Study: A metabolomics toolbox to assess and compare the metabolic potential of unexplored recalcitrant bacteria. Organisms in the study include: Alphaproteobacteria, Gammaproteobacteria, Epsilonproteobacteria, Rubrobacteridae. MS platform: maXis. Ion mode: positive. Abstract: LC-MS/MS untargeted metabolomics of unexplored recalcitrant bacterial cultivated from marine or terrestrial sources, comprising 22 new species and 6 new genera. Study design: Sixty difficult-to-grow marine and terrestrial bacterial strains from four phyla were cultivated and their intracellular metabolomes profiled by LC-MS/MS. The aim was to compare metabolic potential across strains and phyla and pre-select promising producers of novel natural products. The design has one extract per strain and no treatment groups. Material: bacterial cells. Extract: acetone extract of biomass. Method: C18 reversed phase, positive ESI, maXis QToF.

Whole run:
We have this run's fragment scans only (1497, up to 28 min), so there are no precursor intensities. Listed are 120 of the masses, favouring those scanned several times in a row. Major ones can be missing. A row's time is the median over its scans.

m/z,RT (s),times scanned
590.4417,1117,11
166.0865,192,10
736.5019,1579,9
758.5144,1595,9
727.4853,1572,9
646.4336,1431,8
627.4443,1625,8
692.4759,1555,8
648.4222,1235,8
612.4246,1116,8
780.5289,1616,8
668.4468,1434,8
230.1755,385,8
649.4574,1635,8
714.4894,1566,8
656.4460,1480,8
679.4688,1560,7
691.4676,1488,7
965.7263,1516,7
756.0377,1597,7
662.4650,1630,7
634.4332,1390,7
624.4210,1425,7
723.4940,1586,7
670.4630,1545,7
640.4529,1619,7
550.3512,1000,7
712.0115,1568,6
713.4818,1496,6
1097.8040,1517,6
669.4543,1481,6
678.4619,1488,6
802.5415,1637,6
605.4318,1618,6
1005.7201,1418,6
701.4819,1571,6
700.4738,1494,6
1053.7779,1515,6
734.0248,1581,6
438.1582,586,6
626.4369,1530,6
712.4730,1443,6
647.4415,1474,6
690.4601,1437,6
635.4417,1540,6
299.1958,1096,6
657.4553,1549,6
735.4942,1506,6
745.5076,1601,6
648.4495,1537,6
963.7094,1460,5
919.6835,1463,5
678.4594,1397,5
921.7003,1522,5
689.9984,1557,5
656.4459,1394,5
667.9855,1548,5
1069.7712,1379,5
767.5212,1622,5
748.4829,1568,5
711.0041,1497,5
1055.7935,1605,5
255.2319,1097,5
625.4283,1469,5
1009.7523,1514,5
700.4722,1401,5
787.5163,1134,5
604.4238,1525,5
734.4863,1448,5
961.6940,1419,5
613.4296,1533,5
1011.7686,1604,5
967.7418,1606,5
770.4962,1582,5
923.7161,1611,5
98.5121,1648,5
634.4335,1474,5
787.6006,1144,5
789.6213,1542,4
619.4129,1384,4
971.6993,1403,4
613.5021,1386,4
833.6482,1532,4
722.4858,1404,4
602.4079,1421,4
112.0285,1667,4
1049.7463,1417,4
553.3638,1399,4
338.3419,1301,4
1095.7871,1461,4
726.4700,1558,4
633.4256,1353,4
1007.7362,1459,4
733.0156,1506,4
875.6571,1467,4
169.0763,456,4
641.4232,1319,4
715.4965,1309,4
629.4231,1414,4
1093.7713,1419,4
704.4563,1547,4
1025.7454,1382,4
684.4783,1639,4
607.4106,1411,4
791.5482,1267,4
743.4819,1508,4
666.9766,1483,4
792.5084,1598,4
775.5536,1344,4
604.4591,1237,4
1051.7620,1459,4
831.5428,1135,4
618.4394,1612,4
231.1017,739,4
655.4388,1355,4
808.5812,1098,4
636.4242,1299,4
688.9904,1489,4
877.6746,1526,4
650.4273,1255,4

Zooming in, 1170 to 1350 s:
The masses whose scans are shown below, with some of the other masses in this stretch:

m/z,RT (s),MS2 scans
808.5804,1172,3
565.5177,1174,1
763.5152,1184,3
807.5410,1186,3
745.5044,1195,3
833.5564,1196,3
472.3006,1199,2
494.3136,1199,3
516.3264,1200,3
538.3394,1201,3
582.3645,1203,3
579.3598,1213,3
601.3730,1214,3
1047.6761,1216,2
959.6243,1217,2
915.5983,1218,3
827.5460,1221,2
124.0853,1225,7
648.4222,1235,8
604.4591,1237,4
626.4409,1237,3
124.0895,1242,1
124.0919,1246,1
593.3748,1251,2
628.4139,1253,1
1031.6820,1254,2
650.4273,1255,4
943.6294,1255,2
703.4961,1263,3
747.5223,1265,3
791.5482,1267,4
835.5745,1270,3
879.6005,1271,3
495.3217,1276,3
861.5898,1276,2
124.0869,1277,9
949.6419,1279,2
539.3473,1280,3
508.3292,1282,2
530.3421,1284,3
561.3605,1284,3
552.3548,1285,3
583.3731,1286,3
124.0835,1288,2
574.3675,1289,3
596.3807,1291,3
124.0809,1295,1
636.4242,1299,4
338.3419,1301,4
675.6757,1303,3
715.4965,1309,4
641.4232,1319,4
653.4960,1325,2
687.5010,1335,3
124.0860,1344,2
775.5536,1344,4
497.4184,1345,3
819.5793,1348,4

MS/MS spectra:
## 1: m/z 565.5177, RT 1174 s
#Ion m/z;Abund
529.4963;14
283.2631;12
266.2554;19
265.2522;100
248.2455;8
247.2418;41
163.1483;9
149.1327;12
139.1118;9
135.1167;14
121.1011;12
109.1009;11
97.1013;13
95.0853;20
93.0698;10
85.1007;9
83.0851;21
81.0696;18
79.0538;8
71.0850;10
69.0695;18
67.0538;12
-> Ion formula C36H69O4+; adduct and structure open. Estimated probability 1.00.
Peak assignments: 67.0538: C5H7+; 69.0695: C5H9+; 71.0850: C5H11+; 79.0538: C6H7+; 81.0696: C6H9+; 83.0851: C6H11+; 85.1007: C6H13+; 93.0698: C7H9+; 95.0853: C7H11+; 97.1013: C7H13+; 109.1009: C8H13+; 121.1011: C9H13+; 135.1167: C10H15+; 139.1118: C9H15O+; 149.1327: C11H17+; 163.1483: C12H19+; 247.2418: C18H31+; 265.2522: C18H33O+; 283.2631: C18H35O2+; 529.4963: C36H65O2+

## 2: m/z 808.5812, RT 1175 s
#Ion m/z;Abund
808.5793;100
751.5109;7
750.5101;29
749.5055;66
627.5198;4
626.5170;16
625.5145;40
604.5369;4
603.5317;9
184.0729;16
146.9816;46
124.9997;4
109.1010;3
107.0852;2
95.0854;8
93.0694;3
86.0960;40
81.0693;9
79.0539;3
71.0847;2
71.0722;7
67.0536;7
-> Ion formula C44H84NNaO8P+; adduct and structure open. Estimated probability 0.95. Likely class: Glycerophospholipids.
Peak assignments: 67.0536: C5H7+; 79.0539: C6H7+; 81.0693: C6H9+; 86.0960: C5H12N+; 93.0694: C7H9+; 95.0854: C7H11+; 146.9816: C2H5NaO4P+; 749.5055: C41H75NaO8P+; 808.5793: C44H84NNaO8P+ precursor

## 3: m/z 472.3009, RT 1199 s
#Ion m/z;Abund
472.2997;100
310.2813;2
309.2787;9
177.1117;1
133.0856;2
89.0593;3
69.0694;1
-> By mass alone: 89.0593 C4H9O2+, 69.0694 C5H9+. Often a marker: 89.0593 (polyethylene glycol unit); isomers are possible. No confident formula. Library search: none.

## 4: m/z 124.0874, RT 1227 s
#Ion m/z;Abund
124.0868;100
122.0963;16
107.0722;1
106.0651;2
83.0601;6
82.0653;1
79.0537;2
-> Best ion formula, uncertain: C6H10N3+.

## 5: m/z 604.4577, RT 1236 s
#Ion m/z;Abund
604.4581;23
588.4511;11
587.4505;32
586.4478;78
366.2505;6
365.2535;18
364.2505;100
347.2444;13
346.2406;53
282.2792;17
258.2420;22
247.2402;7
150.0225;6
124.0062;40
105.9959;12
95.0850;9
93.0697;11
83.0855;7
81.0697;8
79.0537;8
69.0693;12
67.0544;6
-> C33H66NO6S+; most likely C33H65NO6S as [M+H]+. No structure assigned. Estimated probability 0.71.
Candidates for C33H65NO6S [M+H]+, with the chance of each: CC(C)CCCCCCCCCCC=CC(O)C(CS(=O)(=O)O)NC(=O)C(O)CCCCCCCCCCC(C)C (in silico) 0.13; CCCCCCCCCCCCCC=CC(O)C(CS(=O)(=O)O)NC(=O)C(O)CCCCCCCCCCCCC 0.09; something else 0.78
Peak assignments: 67.0544: C5H7+; 69.0693: C5H9+; 79.0537: C6H7+; 81.0697: C6H9+; 83.0855: C6H11+; 93.0697: C7H9+; 95.0850: C7H11+; 105.9959: C2H4NO2S+; 124.0062: C2H6NO3S+; 150.0225: C4H8NO3S+; 247.2402: C18H31+; 258.2420: C15H32NO2+; 282.2792: C18H36NO+; 346.2406: C18H36NO3S+; 364.2505: C18H38NO4S+; 586.4478: C33H64NO5S+; 604.4581: C33H66NO6S+ precursor

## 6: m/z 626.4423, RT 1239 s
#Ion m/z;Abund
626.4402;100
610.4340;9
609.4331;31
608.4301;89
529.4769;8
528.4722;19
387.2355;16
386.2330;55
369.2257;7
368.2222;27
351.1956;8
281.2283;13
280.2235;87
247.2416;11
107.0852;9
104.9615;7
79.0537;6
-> Appears at about the same time as scan 5, and together they fit one molecule, C33H65NO6S, as [M+H]+ there and [M+Na]+ here. So this ion is probably C33H65NNaO6S+.
Peak assignments: 79.0537: C6H7+; 104.9615: H2NaO3S+; 107.0852: C8H11+; 280.2235: C15H31NNaO2+; 351.1956: C18H32NaO3S+; 368.2222: C18H35NNaO3S+; 528.4722: C33H63NNaO2+; 608.4301: C33H63NNaO5S+; 626.4402: C33H65NNaO6S+ precursor

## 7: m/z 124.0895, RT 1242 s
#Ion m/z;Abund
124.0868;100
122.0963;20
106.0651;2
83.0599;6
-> C6H10N3+; most likely C6H9N3 as [M+H]+. No structure assigned.

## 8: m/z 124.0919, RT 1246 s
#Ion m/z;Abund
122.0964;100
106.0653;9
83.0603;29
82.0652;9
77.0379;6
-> No confident formula. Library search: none.

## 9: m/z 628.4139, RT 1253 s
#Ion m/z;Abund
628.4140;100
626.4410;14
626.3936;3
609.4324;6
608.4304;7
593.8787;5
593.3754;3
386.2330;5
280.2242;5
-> Best ion formula, uncertain: C30H62NO10S+. This scan alone may not settle the call.

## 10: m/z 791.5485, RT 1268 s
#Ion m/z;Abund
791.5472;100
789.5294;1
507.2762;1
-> Ion formula C40H80NaO13+; adduct and structure open. This ion alone may not settle the call.

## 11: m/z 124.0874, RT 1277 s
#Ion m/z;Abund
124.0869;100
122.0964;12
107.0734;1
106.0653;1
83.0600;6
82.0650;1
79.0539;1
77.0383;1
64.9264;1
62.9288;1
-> Best ion formula, uncertain: C6H10N3+.

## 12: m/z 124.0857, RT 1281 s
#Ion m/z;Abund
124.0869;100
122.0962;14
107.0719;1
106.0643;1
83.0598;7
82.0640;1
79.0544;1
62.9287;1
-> By mass alone: 79.0544 C6H7+. No confident formula. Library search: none.

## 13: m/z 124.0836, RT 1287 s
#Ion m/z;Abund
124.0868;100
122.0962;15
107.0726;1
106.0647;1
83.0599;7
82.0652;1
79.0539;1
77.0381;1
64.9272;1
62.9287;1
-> No confident formula. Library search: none.

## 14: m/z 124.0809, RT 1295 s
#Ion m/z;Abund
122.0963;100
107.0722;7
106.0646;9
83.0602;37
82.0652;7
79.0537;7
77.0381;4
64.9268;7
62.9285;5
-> No confident formula. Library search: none.

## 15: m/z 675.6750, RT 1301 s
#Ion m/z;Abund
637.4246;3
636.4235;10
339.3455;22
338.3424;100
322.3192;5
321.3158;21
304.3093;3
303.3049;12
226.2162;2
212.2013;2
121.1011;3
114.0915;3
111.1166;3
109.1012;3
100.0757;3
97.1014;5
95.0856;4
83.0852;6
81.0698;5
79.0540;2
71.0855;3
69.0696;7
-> Ion formula C44H87N2O2+; adduct and structure open. Estimated probability 0.99. Likely class: Fatty Acyls.
Peak assignments: 69.0696: C5H9+; 81.0698: C6H9+; 83.0852: C6H11+; 97.1014: C7H13+; 303.3049: C22H39+; 321.3158: C22H41O+; 338.3424: C22H44NO+

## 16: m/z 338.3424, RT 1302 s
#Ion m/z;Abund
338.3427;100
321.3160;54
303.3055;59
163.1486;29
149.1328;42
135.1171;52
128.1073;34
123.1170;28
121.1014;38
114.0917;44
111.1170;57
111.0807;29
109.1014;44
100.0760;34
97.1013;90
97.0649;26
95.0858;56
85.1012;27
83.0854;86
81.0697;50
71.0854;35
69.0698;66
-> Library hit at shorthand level: FA 22:1 amide | C22H43NO | [M+H]+. Belongs to fatty acid amide.
Peak assignments: 69.0698: C5H9+; 71.0854: C5H11+; 81.0697: C6H9+; 83.0854: C6H11+; 85.1012: C6H13+; 95.0858: C7H11+; 97.0649: C6H9O+; 97.1013: C7H13+; 100.0760: C5H10NO+; 109.1014: C8H13+; 111.0807: C7H11O+; 111.1170: C8H15+; 114.0917: C6H12NO+; 121.1014: C9H13+; 123.1170: C9H15+; 128.1073: C7H14NO+; 135.1171: C10H15+; 149.1328: C11H17+; 163.1486: C12H19+; 303.3055: C22H39+; 321.3160: C22H41O+; 338.3427: C22H44NO+ precursor

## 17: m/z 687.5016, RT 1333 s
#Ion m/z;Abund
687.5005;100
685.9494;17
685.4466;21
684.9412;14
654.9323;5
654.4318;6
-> Reads as inorganic or metal-containing ion. Estimated probability 0.80.

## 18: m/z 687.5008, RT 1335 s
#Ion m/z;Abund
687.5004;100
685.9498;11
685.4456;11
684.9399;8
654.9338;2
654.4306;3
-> Reads as inorganic or metal-containing ion. Estimated probability 0.80.

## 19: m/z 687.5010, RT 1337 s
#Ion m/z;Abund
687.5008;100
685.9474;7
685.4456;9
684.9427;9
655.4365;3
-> Reads as inorganic or metal-containing ion. Estimated probability 0.80.

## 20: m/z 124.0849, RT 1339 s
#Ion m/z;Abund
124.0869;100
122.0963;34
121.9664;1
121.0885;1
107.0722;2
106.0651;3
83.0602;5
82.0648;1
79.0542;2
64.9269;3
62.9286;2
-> By mass alone: 83.0602 C4H7N2+, 79.0542 C6H7+. No confident formula. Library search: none.

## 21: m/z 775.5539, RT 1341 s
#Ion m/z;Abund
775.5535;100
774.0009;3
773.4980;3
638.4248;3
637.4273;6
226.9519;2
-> Best ion formula, uncertain: C40H80NaO12+. This ion alone may not settle the call.

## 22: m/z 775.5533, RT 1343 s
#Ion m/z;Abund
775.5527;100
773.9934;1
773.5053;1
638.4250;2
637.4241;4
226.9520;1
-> Best ion formula, uncertain: C40H80NaO12+. This ion alone may not settle the call.

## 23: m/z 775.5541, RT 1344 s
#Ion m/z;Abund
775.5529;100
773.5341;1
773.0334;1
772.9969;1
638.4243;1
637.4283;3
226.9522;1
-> Best ion formula, uncertain: C40H80NaO12+. This ion alone may not settle the call.

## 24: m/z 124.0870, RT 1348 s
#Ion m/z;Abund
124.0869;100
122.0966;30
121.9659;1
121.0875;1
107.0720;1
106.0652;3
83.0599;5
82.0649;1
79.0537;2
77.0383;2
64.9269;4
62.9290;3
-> Best ion formula, uncertain: C6H10N3+. This spectrum alone may not be enough to confirm it.

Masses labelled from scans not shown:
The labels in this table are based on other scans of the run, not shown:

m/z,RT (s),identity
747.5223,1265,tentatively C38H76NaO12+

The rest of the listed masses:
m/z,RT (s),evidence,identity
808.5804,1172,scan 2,C44H84NNaO8P+
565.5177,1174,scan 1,C36H69O4+
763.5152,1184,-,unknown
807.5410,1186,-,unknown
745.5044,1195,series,"probably a PEG-type polymer or detergent, in a series with steps of C2H4O"
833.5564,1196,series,"probably a PEG-type polymer or detergent, in a series with steps of C2H4O"
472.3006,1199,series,"probably a PEG-type polymer or detergent, in a series with steps of C2H4O"
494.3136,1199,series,"probably a PEG-type polymer or detergent, in a series with steps of C2H4O"
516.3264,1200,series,"probably a PEG-type polymer or detergent, in a series with steps of C2H4O"
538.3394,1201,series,"probably a PEG-type polymer or detergent, in a series with steps of C2H4O"
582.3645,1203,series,"probably a PEG-type polymer or detergent, in a series with steps of C2H4O"
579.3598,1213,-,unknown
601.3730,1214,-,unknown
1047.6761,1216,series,"probably a PEG-type polymer or detergent, in a series with steps of C2H4O"
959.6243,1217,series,"probably a PEG-type polymer or detergent, in a series with steps of C2H4O"
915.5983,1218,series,"probably a PEG-type polymer or detergent, in a series with steps of C2H4O"
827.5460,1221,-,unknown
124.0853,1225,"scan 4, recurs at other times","tentatively C6H10N3+ (perhaps background, or a peak's tail)"
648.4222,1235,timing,probably [M+2Na-H]+ of the molecule that gives 604.4591 (C33H65NO6S)
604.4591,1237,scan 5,probably C33H65NO6S [M+H]+
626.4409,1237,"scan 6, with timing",probably [M+Na]+ of the molecule that gives 604.4591 (C33H65NO6S)
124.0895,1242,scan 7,probably C6H9N3 [M+H]+
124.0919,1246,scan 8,unknown
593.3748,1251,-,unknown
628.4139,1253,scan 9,tentatively C30H62NO10S+
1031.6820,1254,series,"probably a PEG-type polymer or detergent, in a series with steps of C2H4O"
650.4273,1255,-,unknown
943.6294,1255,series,"probably a PEG-type polymer or detergent, in a series with steps of C2H4O"
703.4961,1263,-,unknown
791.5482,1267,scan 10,probably C40H80NaO13+
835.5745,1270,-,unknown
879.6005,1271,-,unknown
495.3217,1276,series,"probably a PEG-type polymer or detergent, in a series with steps of C2H4O"
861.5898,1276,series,"probably a PEG-type polymer or detergent, in a series with steps of C2H4O"
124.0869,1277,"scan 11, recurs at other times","tentatively C6H10N3+ (perhaps background, or a peak's tail)"
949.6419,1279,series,"probably a PEG-type polymer or detergent, in a series with steps of C2H4O"
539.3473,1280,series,"probably a PEG-type polymer or detergent, in a series with steps of C2H4O"
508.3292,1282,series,"probably a PEG-type polymer or detergent, in a series with steps of C2H4O"
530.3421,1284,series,"probably a PEG-type polymer or detergent, in a series with steps of C2H4O"
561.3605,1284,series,"probably a PEG-type polymer or detergent, in a series with steps of C2H4O"
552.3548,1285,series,"probably a PEG-type polymer or detergent, in a series with steps of C2H4O"
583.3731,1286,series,"probably a PEG-type polymer or detergent, in a series with steps of C2H4O"
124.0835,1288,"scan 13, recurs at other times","unknown (perhaps background, or a peak's tail)"
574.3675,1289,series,"probably a PEG-type polymer or detergent, in a series with steps of C2H4O"
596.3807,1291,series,"probably a PEG-type polymer or detergent, in a series with steps of C2H4O"
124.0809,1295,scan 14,unknown
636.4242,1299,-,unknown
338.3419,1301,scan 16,"putatively FA 22:1 amide, C22H43NO [M+H]+, usually a lab contaminant"
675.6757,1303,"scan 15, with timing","probably [2M+H]+ of the molecule that gives 338.3419 (putatively FA 22:1 amide), usually a lab contaminant"
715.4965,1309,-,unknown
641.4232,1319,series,"probably a PEG-type polymer or detergent, in a series with steps of C2H4O"
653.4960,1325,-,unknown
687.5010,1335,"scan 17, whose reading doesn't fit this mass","probably a PEG-type polymer or detergent, in a series with steps of C2H4O"
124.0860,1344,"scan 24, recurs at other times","tentatively C6H10N3+ (perhaps background, or a peak's tail)"
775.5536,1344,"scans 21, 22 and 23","tentatively C40H80NaO12+, in a PEG-type series, so probably a contaminant"
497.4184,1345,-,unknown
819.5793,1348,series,"probably a PEG-type polymer or detergent, in a series with steps of C2H4O"

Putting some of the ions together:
- At 1237 s, 3 masses probably come from one molecule, C33H65NO6S: 604.4591 [M+H]+, 626.4409 [M+Na]+ and 648.4222 [M+2Na-H]+.
- At 1301 s, 2 masses probably come from one molecule, putatively FA 22:1 amide (C22H43NO), usually a lab contaminant: 338.3419 [M+H]+ and 675.6757 [2M+H]+.